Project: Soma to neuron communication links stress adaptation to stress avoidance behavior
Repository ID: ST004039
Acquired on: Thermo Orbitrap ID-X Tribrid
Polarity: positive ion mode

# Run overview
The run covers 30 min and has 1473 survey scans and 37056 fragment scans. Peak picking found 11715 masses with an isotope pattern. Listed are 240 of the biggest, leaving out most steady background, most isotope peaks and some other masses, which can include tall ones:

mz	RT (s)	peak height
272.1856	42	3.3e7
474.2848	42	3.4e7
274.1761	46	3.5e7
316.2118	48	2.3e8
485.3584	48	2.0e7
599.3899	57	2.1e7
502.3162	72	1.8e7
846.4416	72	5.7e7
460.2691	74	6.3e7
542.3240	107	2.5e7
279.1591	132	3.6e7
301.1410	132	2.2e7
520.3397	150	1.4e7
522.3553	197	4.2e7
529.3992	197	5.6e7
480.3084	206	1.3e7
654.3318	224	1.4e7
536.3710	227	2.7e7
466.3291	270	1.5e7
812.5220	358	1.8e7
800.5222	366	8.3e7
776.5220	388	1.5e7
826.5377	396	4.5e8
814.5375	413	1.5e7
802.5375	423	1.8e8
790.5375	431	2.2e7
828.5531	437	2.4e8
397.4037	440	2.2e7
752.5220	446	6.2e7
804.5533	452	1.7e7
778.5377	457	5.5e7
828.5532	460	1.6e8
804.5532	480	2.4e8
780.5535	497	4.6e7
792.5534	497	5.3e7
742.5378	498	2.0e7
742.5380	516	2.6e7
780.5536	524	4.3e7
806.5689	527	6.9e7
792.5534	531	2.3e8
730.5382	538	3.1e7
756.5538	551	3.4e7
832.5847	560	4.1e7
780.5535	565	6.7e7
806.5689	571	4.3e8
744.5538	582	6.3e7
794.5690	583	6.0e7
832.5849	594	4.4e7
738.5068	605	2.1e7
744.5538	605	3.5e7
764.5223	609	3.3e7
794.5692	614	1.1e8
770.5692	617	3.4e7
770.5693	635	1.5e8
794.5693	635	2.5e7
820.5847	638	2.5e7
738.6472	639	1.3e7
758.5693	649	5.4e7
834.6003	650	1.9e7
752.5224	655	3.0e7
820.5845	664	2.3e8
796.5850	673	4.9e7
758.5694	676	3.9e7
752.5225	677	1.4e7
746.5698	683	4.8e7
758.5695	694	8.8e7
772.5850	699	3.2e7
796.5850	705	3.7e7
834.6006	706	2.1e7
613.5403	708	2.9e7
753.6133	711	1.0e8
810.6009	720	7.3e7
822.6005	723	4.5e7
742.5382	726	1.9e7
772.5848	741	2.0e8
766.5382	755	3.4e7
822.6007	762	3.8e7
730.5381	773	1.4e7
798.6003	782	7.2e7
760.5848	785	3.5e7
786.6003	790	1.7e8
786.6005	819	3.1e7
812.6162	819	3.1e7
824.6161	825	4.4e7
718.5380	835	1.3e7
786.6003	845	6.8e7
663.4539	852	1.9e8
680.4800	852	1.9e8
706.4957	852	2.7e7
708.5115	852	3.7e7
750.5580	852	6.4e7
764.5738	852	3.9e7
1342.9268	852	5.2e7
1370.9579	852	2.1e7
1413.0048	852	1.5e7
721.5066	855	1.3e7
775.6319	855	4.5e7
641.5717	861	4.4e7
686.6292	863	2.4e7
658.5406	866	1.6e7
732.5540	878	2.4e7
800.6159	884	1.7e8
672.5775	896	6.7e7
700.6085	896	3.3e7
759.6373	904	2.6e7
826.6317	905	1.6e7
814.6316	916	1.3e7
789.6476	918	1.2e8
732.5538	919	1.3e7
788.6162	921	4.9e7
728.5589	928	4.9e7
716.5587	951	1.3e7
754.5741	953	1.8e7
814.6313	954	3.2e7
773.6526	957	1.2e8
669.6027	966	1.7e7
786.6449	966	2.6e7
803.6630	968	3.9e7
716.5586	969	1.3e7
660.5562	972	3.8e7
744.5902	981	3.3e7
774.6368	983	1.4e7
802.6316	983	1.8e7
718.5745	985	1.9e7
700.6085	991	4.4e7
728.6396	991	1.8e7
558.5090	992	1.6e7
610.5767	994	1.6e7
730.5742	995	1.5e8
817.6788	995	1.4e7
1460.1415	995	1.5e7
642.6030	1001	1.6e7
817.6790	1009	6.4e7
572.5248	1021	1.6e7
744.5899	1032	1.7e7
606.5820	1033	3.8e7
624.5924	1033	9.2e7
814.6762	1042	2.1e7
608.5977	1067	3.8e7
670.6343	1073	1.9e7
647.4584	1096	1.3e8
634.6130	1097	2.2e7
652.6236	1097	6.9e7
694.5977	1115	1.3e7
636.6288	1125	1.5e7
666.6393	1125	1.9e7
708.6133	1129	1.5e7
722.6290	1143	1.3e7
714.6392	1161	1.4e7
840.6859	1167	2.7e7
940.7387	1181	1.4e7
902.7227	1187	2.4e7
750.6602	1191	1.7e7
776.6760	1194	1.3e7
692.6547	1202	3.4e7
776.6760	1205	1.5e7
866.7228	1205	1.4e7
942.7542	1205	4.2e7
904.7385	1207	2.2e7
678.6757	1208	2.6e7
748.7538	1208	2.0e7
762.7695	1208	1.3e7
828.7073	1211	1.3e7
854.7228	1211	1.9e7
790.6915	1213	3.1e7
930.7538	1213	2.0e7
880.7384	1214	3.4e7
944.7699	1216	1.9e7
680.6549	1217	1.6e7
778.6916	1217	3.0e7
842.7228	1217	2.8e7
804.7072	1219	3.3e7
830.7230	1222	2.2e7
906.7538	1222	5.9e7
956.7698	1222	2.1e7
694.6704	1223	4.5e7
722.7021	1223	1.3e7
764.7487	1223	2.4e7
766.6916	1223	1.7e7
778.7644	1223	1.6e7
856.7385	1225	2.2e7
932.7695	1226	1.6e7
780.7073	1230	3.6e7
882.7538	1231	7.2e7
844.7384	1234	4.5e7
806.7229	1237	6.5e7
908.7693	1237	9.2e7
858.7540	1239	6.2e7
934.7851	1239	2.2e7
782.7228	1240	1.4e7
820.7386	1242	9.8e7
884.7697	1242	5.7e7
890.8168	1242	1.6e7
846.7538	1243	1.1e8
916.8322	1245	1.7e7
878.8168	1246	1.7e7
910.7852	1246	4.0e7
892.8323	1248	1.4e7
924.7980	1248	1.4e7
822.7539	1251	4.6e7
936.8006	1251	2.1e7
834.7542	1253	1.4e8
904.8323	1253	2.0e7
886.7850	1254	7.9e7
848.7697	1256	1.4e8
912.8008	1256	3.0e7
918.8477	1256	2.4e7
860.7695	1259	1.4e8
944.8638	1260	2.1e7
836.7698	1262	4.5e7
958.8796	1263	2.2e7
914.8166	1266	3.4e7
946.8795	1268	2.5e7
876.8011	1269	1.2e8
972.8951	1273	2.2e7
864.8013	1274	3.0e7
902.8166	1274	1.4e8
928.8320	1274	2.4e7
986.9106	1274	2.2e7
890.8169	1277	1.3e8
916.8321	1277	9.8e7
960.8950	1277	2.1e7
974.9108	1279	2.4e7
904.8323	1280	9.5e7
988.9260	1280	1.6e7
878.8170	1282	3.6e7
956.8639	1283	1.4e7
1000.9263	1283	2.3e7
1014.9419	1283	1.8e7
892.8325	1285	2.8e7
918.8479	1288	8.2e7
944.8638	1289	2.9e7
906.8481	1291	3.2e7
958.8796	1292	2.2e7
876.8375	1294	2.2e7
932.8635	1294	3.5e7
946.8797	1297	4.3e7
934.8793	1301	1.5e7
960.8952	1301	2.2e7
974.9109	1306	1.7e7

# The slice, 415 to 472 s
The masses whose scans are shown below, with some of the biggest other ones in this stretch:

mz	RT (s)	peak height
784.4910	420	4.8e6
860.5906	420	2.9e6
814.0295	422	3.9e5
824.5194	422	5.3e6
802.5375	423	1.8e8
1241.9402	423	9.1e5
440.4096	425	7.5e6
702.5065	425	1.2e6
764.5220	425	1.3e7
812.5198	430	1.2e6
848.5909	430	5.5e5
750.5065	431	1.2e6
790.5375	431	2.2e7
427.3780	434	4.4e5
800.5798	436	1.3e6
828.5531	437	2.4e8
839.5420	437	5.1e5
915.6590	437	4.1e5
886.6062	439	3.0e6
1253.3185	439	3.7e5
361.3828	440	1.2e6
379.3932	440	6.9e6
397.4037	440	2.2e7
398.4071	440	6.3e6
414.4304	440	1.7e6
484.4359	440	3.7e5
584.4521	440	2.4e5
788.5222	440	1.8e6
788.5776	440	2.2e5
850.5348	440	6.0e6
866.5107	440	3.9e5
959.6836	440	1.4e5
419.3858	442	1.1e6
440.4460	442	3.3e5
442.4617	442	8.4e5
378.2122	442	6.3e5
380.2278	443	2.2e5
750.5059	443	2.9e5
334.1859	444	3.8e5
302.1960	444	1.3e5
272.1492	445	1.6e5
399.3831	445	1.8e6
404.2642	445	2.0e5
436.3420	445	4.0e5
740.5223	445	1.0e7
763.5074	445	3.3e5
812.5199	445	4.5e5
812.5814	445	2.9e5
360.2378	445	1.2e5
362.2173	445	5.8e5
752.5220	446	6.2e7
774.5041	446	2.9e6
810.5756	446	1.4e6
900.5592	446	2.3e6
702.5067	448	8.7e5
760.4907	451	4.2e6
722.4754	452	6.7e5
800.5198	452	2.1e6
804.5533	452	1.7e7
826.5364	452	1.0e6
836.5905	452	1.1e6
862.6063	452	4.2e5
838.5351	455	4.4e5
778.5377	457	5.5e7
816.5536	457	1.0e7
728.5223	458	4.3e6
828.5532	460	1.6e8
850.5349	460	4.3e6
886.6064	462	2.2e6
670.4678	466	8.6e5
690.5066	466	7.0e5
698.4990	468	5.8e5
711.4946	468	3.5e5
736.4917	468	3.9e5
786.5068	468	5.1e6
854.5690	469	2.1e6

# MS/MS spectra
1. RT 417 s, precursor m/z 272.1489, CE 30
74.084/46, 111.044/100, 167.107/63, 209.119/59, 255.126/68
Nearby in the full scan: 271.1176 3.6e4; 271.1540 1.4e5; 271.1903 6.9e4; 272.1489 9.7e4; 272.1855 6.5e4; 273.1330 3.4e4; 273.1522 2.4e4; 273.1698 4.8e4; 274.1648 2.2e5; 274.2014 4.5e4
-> Ion formula C13H22NO5+; adduct and structure open. A better scan would help confirm this.

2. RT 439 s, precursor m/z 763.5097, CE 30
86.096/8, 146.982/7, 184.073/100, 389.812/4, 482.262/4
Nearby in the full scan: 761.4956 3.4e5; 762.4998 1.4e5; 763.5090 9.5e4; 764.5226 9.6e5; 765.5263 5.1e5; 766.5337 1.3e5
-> Best ion formula, uncertain: C41H74NNaO8P+. What was isolated is the M+1 isotope of that ion. Estimated probability 0.67.

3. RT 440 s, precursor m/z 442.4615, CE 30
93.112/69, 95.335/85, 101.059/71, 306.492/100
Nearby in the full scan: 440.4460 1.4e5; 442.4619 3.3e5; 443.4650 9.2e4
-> Best ion formula, uncertain: C28H60NO2+. A better scan would help confirm this. Much of the strong signal is not assigned to this ion.

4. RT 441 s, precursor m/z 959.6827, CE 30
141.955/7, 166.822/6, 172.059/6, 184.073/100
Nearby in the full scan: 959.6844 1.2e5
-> Best ion formula, uncertain: C48H101N2O12P2+. Estimated probability 0.54.
Annotated peaks: 184.073 C5H15NO4P+

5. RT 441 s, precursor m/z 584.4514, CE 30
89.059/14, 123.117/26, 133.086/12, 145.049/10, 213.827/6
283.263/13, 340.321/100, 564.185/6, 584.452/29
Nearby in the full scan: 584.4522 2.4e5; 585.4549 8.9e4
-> Tentatively the lipid HexCer 27:1;O2 (C33H63NO8, [M+H-H2O]+). Estimated probability 0.56.
Annotated peaks: 123.117 C9H15+; 145.049 C6H9O4+; 283.263 C18H35O2+; 340.321 C21H42NO2+; 584.452 precursor

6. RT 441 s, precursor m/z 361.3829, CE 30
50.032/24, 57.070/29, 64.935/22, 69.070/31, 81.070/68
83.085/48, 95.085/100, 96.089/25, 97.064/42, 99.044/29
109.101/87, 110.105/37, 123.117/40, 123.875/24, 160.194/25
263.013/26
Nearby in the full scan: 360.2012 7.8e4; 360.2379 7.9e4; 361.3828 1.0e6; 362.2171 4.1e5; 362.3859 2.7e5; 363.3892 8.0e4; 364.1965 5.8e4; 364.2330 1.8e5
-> Tentatively the lipid FOH 26:2 (C26H50O, [M+H-H2O]+). Estimated probability 0.70.
Annotated peaks: 57.070 C4H9+; 69.070 C5H9+; 81.070 C6H9+; 83.085 C6H11+; 95.085 C7H11+; 109.101 C8H13+; 123.117 C9H15+

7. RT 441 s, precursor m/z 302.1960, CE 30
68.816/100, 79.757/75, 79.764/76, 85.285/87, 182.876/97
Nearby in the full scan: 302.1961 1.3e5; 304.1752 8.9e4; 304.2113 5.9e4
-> Best ion formula, uncertain: C15H28NO5+. A better scan would help confirm this. Much of the strong signal is not assigned to this ion.

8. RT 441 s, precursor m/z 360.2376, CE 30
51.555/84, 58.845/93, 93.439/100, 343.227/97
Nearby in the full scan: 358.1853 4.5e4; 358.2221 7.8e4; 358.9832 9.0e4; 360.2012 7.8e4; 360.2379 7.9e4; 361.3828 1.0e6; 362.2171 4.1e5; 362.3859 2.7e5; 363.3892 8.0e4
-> Best ion formula, uncertain: C18H34NO6+. A better scan would help confirm this. Much of the strong signal is not assigned to this ion.

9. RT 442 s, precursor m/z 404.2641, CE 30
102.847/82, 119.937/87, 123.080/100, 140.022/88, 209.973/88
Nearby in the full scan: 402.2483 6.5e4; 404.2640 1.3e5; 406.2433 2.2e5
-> Best ion formula, uncertain: C20H38NO7+. Another ion of the same compound would help confirm this. Much of the strong signal is not assigned to this ion.

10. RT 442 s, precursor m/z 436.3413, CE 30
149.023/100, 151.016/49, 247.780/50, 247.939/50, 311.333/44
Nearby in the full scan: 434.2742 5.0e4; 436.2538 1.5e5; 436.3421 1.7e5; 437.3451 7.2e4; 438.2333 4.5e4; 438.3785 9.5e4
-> Ion formula C26H46NO4+; adduct and structure open. A better scan would help confirm this. Much of the strong signal is not assigned to this ion.

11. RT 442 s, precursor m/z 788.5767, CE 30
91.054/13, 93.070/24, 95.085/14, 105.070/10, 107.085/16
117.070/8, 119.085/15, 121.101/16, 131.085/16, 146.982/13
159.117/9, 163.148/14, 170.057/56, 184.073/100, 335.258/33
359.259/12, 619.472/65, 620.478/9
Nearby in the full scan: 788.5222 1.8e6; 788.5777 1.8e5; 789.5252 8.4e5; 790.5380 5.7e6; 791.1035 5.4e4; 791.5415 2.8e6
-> Fragments with one fitting formula: 163.148 C12H19+, 131.085 C10H11+, 121.101 C9H13+, 119.085 C9H11+, 117.070 C9H9+, 107.085 C8H11+, 105.070 C8H9+, 95.085 C7H11+, 93.070 C7H9+, 91.054 C7H7+. The spectrum may be mixed.

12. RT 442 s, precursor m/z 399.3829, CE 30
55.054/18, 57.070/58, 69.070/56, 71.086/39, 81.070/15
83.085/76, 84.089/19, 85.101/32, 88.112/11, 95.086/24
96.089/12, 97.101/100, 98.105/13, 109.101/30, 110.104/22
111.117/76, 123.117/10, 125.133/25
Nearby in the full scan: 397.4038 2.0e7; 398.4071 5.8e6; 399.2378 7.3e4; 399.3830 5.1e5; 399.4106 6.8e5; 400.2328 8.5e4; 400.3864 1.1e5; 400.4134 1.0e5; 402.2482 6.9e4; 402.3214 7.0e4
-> Ion C25H51O3+, likely [M+H]+ of C25H50O3; structure open. Estimated probability 0.95.
Annotated peaks: 55.054 C4H7+; 57.070 C4H9+; 69.070 C5H9+; 71.086 C5H11+; 81.070 C6H9+; 83.085 C6H11+; 85.101 C6H13+; 95.086 C7H11+; 97.101 C7H13+; 109.101 C8H13+; 111.117 C8H15+; 123.117 C9H15+; 125.133 C9H17+

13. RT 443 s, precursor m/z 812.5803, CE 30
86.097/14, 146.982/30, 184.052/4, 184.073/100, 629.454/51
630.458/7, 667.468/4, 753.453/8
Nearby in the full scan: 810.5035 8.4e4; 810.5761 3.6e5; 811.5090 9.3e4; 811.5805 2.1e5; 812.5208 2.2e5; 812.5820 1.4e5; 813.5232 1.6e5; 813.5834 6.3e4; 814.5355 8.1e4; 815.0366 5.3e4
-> Best ion formula, uncertain: C45H83NO9P+.
Annotated peaks: 86.097 C5H12N+; 184.073 C5H15NO4P+; 629.454 C35H66O7P+; 667.468 C38H68O7P+

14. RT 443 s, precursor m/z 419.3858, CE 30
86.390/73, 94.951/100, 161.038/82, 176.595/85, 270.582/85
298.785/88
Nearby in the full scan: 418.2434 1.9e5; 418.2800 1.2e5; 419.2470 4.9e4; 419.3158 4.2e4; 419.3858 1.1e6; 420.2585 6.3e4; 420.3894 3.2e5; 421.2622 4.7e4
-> Ion formula C26H52NaO2+; adduct and structure open. Another ion of the same compound would help confirm this. Much of the strong signal is not assigned to this ion.

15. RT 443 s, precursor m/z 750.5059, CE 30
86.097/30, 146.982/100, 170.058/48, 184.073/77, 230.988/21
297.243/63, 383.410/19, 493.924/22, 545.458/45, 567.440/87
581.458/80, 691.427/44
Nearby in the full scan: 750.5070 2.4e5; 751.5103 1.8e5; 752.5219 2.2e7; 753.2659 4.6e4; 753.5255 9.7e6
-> Ion C40H74NNaO8P+, likely [M+Na]+ of C40H74NO8P; structure open. Estimated probability 0.75.
Annotated peaks: 86.097 C5H12N+; 146.982 C2H5NaO4P+; 297.243 C19H32NNa+•; 545.458 C38H59NO+•; 567.440 C37H59O4+

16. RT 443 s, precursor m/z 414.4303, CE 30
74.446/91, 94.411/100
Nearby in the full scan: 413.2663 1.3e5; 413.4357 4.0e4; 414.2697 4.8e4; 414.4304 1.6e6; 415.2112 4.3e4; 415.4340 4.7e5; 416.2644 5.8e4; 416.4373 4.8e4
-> Elutes with scan 14, and the two masses fit one molecule, C26H52O2, as [M+Na]+ there and [M+NH4]+ here. That would make the ion C26H56NO2+.

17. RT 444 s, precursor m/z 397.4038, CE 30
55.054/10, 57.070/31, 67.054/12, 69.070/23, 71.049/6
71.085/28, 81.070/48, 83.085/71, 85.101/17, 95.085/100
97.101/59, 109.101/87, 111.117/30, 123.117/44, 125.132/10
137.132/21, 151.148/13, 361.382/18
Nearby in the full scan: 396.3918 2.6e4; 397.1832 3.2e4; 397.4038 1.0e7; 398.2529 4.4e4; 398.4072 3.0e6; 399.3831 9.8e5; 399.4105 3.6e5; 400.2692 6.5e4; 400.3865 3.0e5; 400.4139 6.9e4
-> Comes out with scan 14, and together they fit one molecule, C26H52O2, as [M+Na]+ there and [M+H]+ here. That would make the ion C26H53O2+.
Annotated peaks: 55.054 C4H7+; 57.070 C4H9+; 67.054 C5H7+; 69.070 C5H9+; 71.049 C4H7O+; 71.085 C5H11+; 81.070 C6H9+; 83.085 C6H11+; 85.101 C6H13+; 95.085 C7H11+; 97.101 C7H13+; 109.101 C8H13+; 111.117 C8H15+; 123.117 C9H15+; 125.132 C9H17+; 137.132 C10H17+; 151.148 C11H19+; 361.382 C26H49+ (2 H2O lost)

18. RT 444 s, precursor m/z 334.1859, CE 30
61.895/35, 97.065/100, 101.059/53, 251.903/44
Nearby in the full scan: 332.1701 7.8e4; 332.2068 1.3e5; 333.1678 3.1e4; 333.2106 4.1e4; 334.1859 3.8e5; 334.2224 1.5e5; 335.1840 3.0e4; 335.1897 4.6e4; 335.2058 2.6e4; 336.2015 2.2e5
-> Ion formula C15H28NO7+; adduct and structure open. A better scan would help confirm this. Estimated probability 0.93.
Annotated peaks: 97.065 C6H9O+; 101.059 C5H9O2+

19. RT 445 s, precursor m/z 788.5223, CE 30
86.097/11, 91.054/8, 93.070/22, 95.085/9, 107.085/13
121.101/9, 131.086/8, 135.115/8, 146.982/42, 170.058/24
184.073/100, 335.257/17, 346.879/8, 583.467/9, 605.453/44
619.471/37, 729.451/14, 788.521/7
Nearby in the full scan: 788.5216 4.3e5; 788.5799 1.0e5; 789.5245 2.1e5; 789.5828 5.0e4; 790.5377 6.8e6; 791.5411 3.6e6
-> Best ion formula, uncertain: C45H75NO8P+. Estimated probability 0.89. Class: Glycerophospholipids.
Annotated peaks: 86.097 C5H12N+; 91.054 C7H7+; 93.070 C7H9+; 95.085 C7H11+; 107.085 C8H11+; 121.101 C9H13+; 131.086 C10H11+; 170.058 C4H13NO4P+; 184.073 C5H15NO4P+; 335.257 C21H35O3+; 583.467 C31H68O7P+; 605.453 C33H66O7P+; 619.471 C41H63O4+; 788.521 precursor

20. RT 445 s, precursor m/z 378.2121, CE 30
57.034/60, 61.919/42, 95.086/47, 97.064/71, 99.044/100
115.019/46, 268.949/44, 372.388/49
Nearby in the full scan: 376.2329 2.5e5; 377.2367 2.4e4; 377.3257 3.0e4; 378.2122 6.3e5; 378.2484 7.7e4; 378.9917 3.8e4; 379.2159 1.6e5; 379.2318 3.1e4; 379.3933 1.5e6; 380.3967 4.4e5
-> Ion C17H32NO8+, likely [M+NH4]+ of C17H28O8; structure open. A better scan would help confirm this. Estimated probability 0.86.
Candidates for C17H28O8 [M+NH4]+, with the chance of each: C(OCC(COCC1CO1)(COCC1CO1)COCC1CO1)C1CO1, p=0.34; CCC(=O)OCC(COC(=O)CC)(COC(=O)CC)COC(=O)CC, p=0.05; not listed, p=0.61
Annotated peaks: 57.034 C3H5O+; 95.086 C7H11+; 97.064 C6H9O+; 99.044 C5H7O2+

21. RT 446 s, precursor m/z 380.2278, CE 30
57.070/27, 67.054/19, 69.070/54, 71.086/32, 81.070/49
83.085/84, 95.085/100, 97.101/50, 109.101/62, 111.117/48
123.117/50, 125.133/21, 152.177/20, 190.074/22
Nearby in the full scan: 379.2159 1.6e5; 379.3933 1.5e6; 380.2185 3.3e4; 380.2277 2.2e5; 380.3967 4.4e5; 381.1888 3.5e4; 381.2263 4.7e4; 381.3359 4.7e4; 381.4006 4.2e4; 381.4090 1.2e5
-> Best ion formula, uncertain: C17H34NO8+. Another ion of the same compound would help confirm this. Estimated probability 0.90. The spectrum may be mixed.
Annotated peaks: 57.070 C4H9+; 67.054 C5H7+; 69.070 C5H9+; 71.086 C5H11+; 81.070 C6H9+; 83.085 C6H11+; 95.085 C7H11+; 97.101 C7H13+; 109.101 C8H13+; 111.117 C8H15+; 123.117 C9H15+; 125.133 C9H17+

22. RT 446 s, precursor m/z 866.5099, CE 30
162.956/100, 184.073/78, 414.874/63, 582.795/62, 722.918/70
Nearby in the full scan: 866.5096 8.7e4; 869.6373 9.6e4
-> Ion formula C48H78KNO8P+; adduct and structure open. Another ion of the same compound would help confirm this. Much of the strong signal is not assigned to this ion.

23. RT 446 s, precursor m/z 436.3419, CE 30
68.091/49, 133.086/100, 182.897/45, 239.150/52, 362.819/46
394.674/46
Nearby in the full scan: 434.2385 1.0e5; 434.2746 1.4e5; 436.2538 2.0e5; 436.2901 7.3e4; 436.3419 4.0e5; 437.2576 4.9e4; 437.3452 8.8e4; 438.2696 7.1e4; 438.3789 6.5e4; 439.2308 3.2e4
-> Best ion formula, uncertain: C26H46NO4+. Much of the strong signal is not assigned to this ion.

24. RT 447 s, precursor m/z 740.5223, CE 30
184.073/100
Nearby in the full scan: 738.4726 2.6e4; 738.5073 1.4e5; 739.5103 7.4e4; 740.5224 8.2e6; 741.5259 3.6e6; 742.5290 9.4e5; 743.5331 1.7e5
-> Best ion formula, uncertain: C41H75NO8P+.
Annotated peaks: 184.073 C5H15NO4P+

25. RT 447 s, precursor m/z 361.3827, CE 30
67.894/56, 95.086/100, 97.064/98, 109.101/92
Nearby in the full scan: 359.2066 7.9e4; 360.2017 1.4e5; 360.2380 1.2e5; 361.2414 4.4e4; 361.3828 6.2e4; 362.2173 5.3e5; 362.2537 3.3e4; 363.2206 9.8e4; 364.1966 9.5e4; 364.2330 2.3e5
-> Best ion formula, uncertain: C26H49+. Estimated probability 0.72.
Candidates for C26H48 [M+H]+, with the chance of each: Phenanthrene, 9-dodecyltetradecahydro-, CCCCCCCCCCCCC1CC2CCCCC2C2CCCCC12, p=0.18; CCCCCCCCCCCCC1C2CCCCC2CC2CCCCC21, p=0.03; not listed, p=0.79
Annotated peaks: 95.086 C7H11+; 109.101 C8H13+

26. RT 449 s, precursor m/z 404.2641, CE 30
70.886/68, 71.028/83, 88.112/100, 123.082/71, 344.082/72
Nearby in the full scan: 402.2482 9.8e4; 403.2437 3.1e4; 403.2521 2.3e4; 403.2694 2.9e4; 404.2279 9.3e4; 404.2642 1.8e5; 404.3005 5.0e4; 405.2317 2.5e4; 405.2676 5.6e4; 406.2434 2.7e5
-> Best ion formula, uncertain: C20H38NO7+. Another ion of the same compound would help confirm this. Much of the strong signal is not assigned to this ion.

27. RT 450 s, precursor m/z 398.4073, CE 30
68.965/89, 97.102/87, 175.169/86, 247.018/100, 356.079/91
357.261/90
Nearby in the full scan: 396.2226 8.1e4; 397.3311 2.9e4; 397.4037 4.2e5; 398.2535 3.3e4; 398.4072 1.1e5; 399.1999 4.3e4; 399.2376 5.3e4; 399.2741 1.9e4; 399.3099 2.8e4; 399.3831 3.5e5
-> Ion formula C26H53O2+; adduct and structure open. What was isolated is the M+1 isotope of that ion.

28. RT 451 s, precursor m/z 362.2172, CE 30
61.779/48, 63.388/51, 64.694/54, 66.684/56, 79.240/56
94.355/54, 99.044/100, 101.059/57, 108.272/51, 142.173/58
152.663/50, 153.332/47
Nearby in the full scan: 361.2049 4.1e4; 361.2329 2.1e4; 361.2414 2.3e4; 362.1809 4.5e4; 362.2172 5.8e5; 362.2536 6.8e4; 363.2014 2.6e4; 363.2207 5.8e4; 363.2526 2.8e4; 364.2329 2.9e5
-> Ion formula C17H32NO7+; adduct and structure open. A better scan would help confirm this. Much of the strong signal is not assigned to this ion.

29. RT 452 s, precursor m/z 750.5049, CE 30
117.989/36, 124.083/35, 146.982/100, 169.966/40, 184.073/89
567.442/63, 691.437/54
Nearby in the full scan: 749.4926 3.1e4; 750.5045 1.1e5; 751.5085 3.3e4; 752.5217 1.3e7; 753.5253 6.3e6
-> Ion C40H74NNaO8P+, likely [M+Na]+ of C40H74NO8P; structure open. Estimated probability 0.81. Class: Glycerophospholipids.
Annotated peaks: 146.982 C2H5NaO4P+

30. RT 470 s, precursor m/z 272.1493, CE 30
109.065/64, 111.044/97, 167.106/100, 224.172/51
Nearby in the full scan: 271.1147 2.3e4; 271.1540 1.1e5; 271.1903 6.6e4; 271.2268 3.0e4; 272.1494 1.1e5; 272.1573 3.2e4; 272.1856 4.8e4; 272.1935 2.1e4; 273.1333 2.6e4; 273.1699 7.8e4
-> Ion C13H22NO5+, likely [M+NH4]+ of C13H18O5; structure open. A better scan would help confirm this. Estimated probability 0.86.
Annotated peaks: 109.065 C7H9O+; 111.044 C6H7O2+; 167.106 C10H15O2+

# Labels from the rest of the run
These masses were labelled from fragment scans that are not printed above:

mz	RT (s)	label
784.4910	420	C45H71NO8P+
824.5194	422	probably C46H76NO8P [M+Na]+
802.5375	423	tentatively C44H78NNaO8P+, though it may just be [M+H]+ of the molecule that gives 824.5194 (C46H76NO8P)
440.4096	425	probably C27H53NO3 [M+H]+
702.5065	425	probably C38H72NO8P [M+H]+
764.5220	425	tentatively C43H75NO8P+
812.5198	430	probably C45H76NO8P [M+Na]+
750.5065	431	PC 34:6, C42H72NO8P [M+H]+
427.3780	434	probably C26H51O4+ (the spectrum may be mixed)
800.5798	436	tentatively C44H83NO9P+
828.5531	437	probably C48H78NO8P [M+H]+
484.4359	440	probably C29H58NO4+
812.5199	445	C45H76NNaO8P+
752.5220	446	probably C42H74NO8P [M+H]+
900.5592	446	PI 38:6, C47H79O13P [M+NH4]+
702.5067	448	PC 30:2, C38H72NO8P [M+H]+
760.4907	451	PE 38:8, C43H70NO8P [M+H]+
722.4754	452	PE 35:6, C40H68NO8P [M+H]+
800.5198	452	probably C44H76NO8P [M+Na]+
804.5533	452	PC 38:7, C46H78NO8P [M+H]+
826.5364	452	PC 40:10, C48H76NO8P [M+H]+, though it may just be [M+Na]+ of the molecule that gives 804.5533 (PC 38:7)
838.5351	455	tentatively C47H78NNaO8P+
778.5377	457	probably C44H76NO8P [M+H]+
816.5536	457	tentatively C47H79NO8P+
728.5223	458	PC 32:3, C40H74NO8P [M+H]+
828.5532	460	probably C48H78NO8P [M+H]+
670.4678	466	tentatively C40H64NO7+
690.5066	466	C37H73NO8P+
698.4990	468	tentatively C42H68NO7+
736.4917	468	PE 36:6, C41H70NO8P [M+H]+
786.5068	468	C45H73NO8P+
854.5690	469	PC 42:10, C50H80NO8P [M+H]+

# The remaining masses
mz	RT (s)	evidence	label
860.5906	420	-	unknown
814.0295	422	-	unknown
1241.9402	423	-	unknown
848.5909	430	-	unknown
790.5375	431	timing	probably [M+H]+ of the molecule that gives 812.5198 (C45H76NO8P)
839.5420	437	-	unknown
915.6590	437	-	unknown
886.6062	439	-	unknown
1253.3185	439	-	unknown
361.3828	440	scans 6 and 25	tentatively FOH 26:2, C26H50O [M+H-H2O]+
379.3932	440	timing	probably [M+H]+ of the molecule that gives 361.3828 (tentatively FOH 26:2)
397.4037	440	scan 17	C26H53O2+, which with 419.3858 and 414.4304 fits [M+H]+ of C26H52O2
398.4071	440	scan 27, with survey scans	probably an isotope peak of 397.4037
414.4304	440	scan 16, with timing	probably [M+NH4]+ of the molecule that gives 397.4037 (C26H52O2)
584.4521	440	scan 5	tentatively HexCer 27:1;O2, C33H63NO8 [M+H-H2O]+
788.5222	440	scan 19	tentatively C45H75NO8P+
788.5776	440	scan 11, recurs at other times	unknown (perhaps background, or a peak's tail)
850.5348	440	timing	probably [M+Na]+ of the molecule that gives 828.5531 (C48H78NO8P)
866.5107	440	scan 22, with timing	probably [M+K]+ of the molecule that gives 828.5531 (C48H78NO8P)
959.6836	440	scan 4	tentatively C48H101N2O12P2+
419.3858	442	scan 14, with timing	probably [M+Na]+ of the molecule that gives 397.4037 (C26H52O2)
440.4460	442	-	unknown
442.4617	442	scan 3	tentatively C28H60NO2+ (the spectrum may be mixed)
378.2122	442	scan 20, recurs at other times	probably C17H28O8 [M+NH4]+ (perhaps background, or a peak's tail)
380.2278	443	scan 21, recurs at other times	tentatively C17H34NO8+ (the spectrum may be mixed) (perhaps background, or a peak's tail)
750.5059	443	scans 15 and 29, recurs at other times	probably C40H74NO8P [M+Na]+ (perhaps background, or a peak's tail)
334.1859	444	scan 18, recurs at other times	probably C15H28NO7+ (perhaps background, or a peak's tail)
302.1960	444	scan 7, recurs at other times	tentatively C15H28NO5+ (the spectrum may be mixed) (perhaps background, or a peak's tail)
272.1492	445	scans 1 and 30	probably C13H18O5 [M+NH4]+
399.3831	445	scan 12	probably C25H50O3 [M+H]+
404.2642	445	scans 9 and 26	tentatively C20H38NO7+ (the spectrum may be mixed)
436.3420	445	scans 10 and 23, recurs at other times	probably C26H46NO4+ (the spectrum may be mixed) (perhaps background, or a peak's tail)
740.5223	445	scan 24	tentatively C41H75NO8P+
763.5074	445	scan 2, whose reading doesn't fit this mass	unknown
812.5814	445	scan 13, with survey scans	probably an isotope peak of 810.5756, and not the ion that its scan alone suggests
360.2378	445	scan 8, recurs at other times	tentatively C18H34NO6+ (the spectrum may be mixed) (perhaps background, or a peak's tail)
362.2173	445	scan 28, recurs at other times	probably C17H32NO7+ (the spectrum may be mixed) (perhaps background, or a peak's tail)
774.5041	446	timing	probably [M+Na]+ of the molecule that gives 752.5220 (C42H74NO8P)
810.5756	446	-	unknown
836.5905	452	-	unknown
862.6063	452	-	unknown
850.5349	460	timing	probably [M+Na]+ of the molecule that gives 828.5532 (C48H78NO8P)
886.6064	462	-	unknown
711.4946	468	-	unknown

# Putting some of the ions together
- At 430 s, 2 masses probably come from one molecule, C45H76NO8P: 812.5198 [M+Na]+ and 790.5375 [M+H]+.
- At 437 s, 3 masses probably come from one molecule, C48H78NO8P: 828.5531 [M+H]+, 850.5348 [M+Na]+ and 866.5107 [M+K]+.
- At 440 s, 2 masses probably come from one molecule, tentatively FOH 26:2 (C26H50O): 361.3828 [M+H-H2O]+ and 379.3932 [M+H]+.
- At 440 s, 3 masses probably come from one molecule, C26H52O2: 397.4037 [M+H]+, 419.3858 [M+Na]+ and 414.4304 [M+NH4]+.
- At 446 s, 2 masses probably come from one molecule, C42H74NO8P: 752.5220 [M+H]+ and 774.5041 [M+Na]+.
- At 460 s, 2 masses probably come from one molecule, C48H78NO8P: 828.5532 [M+H]+ and 850.5349 [M+Na]+.